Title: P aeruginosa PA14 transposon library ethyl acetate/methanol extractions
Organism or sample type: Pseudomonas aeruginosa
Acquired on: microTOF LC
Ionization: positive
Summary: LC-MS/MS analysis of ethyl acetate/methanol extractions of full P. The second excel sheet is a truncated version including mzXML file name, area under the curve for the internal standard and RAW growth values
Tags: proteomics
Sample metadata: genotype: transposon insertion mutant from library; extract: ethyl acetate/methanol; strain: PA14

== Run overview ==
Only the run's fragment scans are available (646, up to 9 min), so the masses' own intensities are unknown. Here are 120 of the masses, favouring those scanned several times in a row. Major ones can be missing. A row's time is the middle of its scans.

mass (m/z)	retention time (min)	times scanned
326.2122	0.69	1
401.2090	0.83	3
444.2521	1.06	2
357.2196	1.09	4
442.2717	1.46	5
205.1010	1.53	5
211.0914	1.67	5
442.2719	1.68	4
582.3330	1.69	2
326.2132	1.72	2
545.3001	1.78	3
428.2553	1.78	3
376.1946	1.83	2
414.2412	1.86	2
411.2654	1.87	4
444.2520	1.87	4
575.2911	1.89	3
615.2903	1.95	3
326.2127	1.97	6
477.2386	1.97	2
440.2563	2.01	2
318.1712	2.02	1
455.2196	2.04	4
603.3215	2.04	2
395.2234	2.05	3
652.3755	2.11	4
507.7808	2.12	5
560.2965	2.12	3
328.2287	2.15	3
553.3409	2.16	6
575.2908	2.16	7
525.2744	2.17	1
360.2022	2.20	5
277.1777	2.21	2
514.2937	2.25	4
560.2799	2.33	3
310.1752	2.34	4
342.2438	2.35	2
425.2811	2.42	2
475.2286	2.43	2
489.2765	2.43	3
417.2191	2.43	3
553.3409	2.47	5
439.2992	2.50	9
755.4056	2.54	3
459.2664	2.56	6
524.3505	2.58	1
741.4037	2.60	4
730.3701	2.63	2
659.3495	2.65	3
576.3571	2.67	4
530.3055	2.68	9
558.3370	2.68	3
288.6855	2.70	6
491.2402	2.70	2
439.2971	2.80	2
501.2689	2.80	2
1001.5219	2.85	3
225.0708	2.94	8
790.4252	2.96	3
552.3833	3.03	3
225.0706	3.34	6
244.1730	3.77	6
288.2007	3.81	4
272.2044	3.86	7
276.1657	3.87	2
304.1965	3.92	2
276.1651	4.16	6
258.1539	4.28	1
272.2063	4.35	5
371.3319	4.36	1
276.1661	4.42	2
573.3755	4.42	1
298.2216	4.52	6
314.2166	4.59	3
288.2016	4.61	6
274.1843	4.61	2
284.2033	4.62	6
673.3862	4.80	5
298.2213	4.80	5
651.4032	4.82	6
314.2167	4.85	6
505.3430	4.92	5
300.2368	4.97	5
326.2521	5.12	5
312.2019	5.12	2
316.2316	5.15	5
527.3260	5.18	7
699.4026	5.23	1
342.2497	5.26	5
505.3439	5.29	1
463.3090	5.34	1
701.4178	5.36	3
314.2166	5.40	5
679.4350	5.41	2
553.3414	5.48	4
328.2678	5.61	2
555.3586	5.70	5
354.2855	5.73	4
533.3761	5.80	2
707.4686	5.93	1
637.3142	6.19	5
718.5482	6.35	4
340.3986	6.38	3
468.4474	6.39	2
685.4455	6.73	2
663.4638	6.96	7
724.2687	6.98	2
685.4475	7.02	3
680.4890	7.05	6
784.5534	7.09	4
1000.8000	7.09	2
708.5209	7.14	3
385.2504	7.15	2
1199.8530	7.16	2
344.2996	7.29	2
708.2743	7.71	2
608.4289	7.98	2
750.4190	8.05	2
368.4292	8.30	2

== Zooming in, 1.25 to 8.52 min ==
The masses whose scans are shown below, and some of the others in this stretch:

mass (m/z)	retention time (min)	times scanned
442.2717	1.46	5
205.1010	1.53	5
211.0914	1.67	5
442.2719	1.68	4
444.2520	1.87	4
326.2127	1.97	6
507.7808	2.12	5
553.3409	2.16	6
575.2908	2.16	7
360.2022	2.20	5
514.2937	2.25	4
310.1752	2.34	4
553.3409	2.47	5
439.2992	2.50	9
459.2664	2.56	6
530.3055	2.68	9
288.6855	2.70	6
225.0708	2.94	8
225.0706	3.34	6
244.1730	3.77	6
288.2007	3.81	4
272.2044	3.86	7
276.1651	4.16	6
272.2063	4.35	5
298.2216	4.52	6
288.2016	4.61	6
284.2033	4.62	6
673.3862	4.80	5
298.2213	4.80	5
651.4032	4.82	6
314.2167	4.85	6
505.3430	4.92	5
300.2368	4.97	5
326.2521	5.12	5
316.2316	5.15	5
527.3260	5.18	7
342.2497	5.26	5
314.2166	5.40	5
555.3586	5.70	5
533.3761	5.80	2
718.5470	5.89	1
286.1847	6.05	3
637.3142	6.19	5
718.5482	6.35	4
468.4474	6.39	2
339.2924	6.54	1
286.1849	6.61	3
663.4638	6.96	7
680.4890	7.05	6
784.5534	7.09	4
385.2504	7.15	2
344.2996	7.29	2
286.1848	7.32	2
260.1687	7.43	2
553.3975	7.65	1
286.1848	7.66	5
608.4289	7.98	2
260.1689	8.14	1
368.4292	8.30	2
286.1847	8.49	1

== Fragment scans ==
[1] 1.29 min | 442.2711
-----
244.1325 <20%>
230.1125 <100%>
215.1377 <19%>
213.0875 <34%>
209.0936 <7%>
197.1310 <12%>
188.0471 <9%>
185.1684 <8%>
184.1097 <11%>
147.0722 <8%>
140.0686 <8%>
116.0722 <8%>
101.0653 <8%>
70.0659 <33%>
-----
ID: Ion C20H36N5O6+, likely [M+H]+ of C20H35N5O6; structure open.
Peaks: 230.1125 C9H16N3O4+ | 215.1377 C10H19N2O3+ | 213.0875 C9H13N2O4+ | 197.1310 C15H17+ | 116.0722 C5H10NO2+ | 70.0659 C4H8N+

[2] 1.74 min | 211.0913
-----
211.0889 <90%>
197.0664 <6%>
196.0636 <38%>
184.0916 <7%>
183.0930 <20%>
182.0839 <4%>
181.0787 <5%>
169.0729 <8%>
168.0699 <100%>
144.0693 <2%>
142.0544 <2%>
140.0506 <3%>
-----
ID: Ion formula probably C10H15N2OS+. Another ion of the same compound would help confirm this.
Peaks: 211.0889 C10H15N2OS+ precursor | 183.0930 C9H15N2S+ (loss of CO) | 181.0787 C9H13N2S+ (loss of CH2O)

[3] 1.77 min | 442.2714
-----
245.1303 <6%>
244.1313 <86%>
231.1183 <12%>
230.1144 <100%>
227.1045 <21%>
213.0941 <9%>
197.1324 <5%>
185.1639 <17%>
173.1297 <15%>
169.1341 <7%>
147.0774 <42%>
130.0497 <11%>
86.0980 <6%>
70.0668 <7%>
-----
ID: Ion formula probably C20H36N5O6+. A better scan would help confirm this.
Peaks: 244.1313 C10H18N3O4+ | 230.1144 C9H16N3O4+ | 197.1324 C15H17+ | 185.1639 C10H21N2O+ | 173.1297 C8H17N2O2+ | 169.1341 C9H17N2O+ | 147.0774 C5H11N2O3+ | 130.0497 C5H8NO3+ | 86.0980 C5H12N+ | 70.0668 C4H8N+

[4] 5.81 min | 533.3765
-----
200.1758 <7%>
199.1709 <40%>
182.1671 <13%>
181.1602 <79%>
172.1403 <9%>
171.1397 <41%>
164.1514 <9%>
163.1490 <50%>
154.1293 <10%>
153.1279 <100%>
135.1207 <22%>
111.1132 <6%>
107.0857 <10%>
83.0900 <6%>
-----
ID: Tentatively CCCCCCCCCC(CC(=O)OC(CCCCCCC)CC(=O)O)OC1OC(C)C(O)C(O)C1O or a related isomer (C28H52O9, [M+H]+). Likely class: Fatty Acyls.
Peaks: 199.1709 C12H23O2+ | 181.1602 C12H21O+ | 171.1397 C10H19O2+ | 163.1490 C12H19+ | 153.1279 C10H17O+ | 107.0857 C8H11+
Structure candidates for C28H52O9 [M+H]+, most likely first: CCCCCCCCCC(CC(=O)OC(CCCCCCC)CC(=O)O)OC1OC(C)C(O)C(O)C1O: 26% | CCCCCCCCCC(CC(=O)O)OC(=O)CC(CCCCCCC)OC1OC(C)C(O)C(O)C1O: 18% | none of these: 56%

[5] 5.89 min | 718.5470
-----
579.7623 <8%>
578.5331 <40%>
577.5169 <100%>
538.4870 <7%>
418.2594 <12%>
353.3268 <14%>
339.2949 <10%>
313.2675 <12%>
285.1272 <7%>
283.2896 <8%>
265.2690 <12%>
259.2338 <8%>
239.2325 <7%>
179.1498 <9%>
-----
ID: Tentatively the lipid PE 34:1 (C39H76NO8P, [M+H]+). A better scan would help confirm this.
Peaks: 578.5331 C33H73NO4P+ | 577.5169 C37H69O4+ | 418.2594 C17H41NO8P+

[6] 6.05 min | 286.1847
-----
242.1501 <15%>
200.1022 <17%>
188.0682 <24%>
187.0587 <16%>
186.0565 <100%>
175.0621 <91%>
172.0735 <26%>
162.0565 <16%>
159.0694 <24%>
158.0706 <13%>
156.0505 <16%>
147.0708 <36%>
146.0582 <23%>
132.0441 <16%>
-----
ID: Likely calcium adduct ion: CaC15H29NNa+. A better scan would help confirm this.

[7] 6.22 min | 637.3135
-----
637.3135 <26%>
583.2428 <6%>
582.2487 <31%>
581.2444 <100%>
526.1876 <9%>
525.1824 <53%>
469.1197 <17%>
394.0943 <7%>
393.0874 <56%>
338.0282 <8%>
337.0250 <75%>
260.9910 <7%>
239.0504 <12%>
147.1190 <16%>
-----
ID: Ion formula probably C33H51O8P2+.
Peaks: 581.2444 C29H43O8P2+ (loss of C4H8) | 525.1824 C25H35O8P2+ | 469.1197 C21H27O8P2+ | 393.0874 C15H23O8P2+ | 260.9910 C5H11O8P2+
Structure candidates for C33H50O8P2 [M+H]+, most likely first: CC(C)(C)c1ccc(OP2(=O)OCC3(CO2)COP(=O)(Oc2ccc(C(C)(C)C)cc2C(C)(C)C)OC3)c(C(C)(C)C)c1: 47% | none of these: 53%

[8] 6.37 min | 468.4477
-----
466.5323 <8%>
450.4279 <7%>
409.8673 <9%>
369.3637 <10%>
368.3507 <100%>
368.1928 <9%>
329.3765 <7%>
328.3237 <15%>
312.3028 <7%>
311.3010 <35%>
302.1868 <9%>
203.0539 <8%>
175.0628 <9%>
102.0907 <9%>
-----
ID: Tentatively CCCCCCCCCCCCCCCCCC(=O)OCCN1C(C)(C)CC(O)CC1(C)C or a related isomer (C29H57NO3, [M+H]+).
Peaks: 450.4279 C29H56NO2+ (loss of H2O) | 368.3507 C23H46NO2+ | 328.3237 C20H42NO2+ | 102.0907 C5H12NO+

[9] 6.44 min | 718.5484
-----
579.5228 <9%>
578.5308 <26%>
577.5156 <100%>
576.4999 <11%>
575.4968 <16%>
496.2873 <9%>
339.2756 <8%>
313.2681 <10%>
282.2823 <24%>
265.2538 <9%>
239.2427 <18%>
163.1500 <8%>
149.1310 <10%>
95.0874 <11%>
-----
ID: Ion formula probably C39H77NO8P+. Likely class: Glycerophospholipids. A better scan would help confirm this.
Peaks: 578.5308 C33H73NO4P+ | 577.5156 C37H69O4+ | 576.4999 C36H66NO4+ | 282.2823 C18H36NO+ | 265.2538 C18H33O+ | 163.1500 C12H19+ | 149.1310 C11H17+ | 95.0874 C7H11+

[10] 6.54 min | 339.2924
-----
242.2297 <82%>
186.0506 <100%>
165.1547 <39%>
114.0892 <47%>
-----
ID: Ion formula probably C21H39O3+. May be an in-source fragment. Much of the strong signal is not assigned to this ion.

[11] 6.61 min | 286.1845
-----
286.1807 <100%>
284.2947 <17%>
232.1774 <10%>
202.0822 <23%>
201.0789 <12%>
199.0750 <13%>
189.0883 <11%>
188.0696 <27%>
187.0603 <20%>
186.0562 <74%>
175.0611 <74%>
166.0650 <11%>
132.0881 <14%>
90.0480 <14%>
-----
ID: Likely calcium adduct ion: CaC15H29NNa+. A better scan would help confirm this.

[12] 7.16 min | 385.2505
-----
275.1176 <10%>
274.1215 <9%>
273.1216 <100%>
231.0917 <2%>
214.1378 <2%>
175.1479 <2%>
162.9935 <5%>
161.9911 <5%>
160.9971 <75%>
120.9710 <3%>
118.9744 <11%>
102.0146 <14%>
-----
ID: Ion C19H37N4S2+, likely [M+H]+ of C19H36N4S2; structure open.
Peaks: 273.1216 C11H21N4S2+ | 118.9744 C2H3N2S2+
Structure candidates for C19H36N4S2 [M+H]+, most likely first: 6-(dioctylamino)-1H-1,3,5-triazine-2,4-dithione, CCCCCCCCN(CCCCCCCC)c1nc(=S)[nH]c(=S)[nH]1: 10% | 6-[bis(2-ethylhexyl)amino]-1H-1,3,5-triazine-2,4-dithione, CCCCC(CC)CN(CC(CC)CCCC)c1nc(=S)[nH]c(=S)[nH]1: 6% | none of these: 84%

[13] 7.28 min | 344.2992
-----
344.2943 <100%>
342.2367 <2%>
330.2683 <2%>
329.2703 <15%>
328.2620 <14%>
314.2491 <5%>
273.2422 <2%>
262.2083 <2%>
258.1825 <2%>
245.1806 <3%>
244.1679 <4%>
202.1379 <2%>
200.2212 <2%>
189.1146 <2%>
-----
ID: Ion formula probably C23H38NO+.
Peaks: 344.2943 C23H38NO+ precursor | 328.2620 C22H34NO+ (loss of CH4) | 314.2491 C21H32NO+ (loss of C2H6) | 258.1825 C17H24NO+ (loss of C6H14) | 244.1679 C16H22NO+

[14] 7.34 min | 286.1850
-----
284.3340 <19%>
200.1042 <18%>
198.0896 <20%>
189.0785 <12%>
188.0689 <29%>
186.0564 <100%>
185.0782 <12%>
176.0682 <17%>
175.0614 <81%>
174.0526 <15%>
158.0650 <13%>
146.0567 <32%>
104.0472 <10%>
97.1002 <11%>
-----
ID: Likely calcium adduct ion: CaC15H29NNa+.

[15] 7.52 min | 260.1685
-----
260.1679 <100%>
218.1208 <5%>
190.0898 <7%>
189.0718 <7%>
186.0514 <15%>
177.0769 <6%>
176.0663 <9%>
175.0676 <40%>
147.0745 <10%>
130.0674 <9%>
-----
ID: Likely calcium adduct ion: CaC15H26N+. A better scan would help confirm this.

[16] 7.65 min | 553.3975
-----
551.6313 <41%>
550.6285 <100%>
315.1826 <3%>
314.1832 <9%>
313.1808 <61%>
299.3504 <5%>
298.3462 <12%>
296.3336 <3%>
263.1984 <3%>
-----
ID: Ion formula probably C30H58NaO5S+. Much of the strong signal is not assigned to this ion.

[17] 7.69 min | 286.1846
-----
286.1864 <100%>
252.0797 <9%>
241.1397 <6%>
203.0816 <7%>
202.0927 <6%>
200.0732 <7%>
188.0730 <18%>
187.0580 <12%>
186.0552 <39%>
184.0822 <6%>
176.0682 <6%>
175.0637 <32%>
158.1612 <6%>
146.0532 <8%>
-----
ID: Likely calcium adduct ion: CaC17H28N+.

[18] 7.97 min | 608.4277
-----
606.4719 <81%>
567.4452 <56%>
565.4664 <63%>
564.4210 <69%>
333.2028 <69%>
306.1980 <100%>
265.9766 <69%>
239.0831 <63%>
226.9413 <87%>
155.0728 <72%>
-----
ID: Tentatively the lipid PC 23:0 (C31H62NO8P, [M+H]+). A better scan would help confirm this.
Peaks: 333.2028 C20H29O4+

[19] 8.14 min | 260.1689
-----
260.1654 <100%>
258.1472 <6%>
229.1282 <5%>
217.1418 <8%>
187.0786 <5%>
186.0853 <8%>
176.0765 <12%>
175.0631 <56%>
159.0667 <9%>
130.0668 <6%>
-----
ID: Likely calcium adduct ion: CaC15H26N+. A better scan would help confirm this.

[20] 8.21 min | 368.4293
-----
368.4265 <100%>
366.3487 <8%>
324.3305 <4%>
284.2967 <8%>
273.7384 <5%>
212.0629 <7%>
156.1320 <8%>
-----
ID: Ion formula probably C25H54N+. A better scan would help confirm this.

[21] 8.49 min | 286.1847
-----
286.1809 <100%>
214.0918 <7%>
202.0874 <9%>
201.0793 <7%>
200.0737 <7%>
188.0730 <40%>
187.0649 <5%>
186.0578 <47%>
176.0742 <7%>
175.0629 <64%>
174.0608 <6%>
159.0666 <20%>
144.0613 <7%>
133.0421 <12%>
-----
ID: Likely calcium adduct ion: CaC17H28N+.

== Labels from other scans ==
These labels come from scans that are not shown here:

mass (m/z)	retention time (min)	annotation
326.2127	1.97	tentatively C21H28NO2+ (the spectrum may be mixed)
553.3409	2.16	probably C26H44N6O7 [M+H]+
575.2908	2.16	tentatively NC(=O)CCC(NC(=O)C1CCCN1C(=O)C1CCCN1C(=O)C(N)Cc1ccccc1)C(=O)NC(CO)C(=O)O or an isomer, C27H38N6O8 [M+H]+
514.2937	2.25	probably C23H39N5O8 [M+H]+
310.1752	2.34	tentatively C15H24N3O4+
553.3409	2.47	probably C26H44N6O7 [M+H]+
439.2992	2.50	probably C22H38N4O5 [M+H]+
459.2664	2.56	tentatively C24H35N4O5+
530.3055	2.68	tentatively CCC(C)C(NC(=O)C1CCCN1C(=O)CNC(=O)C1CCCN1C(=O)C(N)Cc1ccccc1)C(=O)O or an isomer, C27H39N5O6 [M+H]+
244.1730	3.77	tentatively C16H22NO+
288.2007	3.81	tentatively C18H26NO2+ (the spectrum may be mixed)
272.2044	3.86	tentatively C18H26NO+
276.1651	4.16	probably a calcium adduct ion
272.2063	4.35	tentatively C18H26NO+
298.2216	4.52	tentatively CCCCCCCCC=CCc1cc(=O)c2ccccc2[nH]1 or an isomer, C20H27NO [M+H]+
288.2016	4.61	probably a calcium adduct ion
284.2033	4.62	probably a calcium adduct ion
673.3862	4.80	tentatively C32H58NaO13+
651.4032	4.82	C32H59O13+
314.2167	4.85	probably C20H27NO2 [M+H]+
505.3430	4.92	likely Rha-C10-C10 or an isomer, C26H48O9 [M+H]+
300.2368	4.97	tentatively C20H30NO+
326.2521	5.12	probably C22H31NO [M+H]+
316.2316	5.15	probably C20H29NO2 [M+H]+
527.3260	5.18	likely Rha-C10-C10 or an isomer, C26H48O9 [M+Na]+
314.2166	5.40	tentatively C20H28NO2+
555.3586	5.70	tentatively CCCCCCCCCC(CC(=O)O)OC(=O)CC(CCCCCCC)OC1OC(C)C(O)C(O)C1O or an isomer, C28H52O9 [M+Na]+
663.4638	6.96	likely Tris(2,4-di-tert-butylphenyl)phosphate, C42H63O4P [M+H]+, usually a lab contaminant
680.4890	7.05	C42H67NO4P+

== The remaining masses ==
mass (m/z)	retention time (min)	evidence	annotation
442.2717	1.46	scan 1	probably C20H35N5O6 [M+H]+
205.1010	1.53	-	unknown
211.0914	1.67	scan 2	tentatively C10H15N2OS+
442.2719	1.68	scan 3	tentatively C20H36N5O6+
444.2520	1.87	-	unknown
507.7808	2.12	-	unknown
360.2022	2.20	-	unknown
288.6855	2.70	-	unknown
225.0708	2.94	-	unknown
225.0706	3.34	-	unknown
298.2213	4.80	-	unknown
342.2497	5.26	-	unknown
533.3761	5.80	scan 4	tentatively CCCCCCCCCC(CC(=O)OC(CCCCCCC)CC(=O)O)OC1OC(C)C(O)C(O)C1O or an isomer, C28H52O9 [M+H]+
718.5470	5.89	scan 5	tentatively PE 34:1, C39H76NO8P [M+H]+
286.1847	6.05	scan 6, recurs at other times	probably a calcium adduct ion (perhaps background, or a peak's tail)
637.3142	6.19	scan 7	tentatively C33H51O8P2+
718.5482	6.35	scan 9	tentatively C39H77NO8P+
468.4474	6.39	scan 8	tentatively CCCCCCCCCCCCCCCCCC(=O)OCCN1C(C)(C)CC(O)CC1(C)C or an isomer, C29H57NO3 [M+H]+, usually a lab contaminant
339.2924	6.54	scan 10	tentatively C21H39O3+ (the spectrum may be mixed)
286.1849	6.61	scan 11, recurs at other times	probably a calcium adduct ion (perhaps background, or a peak's tail)
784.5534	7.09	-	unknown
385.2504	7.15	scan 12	probably C19H36N4S2 [M+H]+
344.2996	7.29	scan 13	tentatively C23H38NO+
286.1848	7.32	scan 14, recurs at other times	probably a calcium adduct ion (perhaps background, or a peak's tail)
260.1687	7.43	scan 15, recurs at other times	probably a calcium adduct ion (perhaps background, or a peak's tail)
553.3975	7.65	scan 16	tentatively C30H58NaO5S+ (the spectrum may be mixed)
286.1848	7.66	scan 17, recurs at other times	probably a calcium adduct ion (perhaps background, or a peak's tail)
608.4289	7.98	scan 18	tentatively PC 23:0, C31H62NO8P [M+H]+
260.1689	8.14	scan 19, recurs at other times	probably a calcium adduct ion (perhaps background, or a peak's tail)
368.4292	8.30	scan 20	tentatively C25H54N+
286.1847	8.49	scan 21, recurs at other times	probably a calcium adduct ion (perhaps background, or a peak's tail)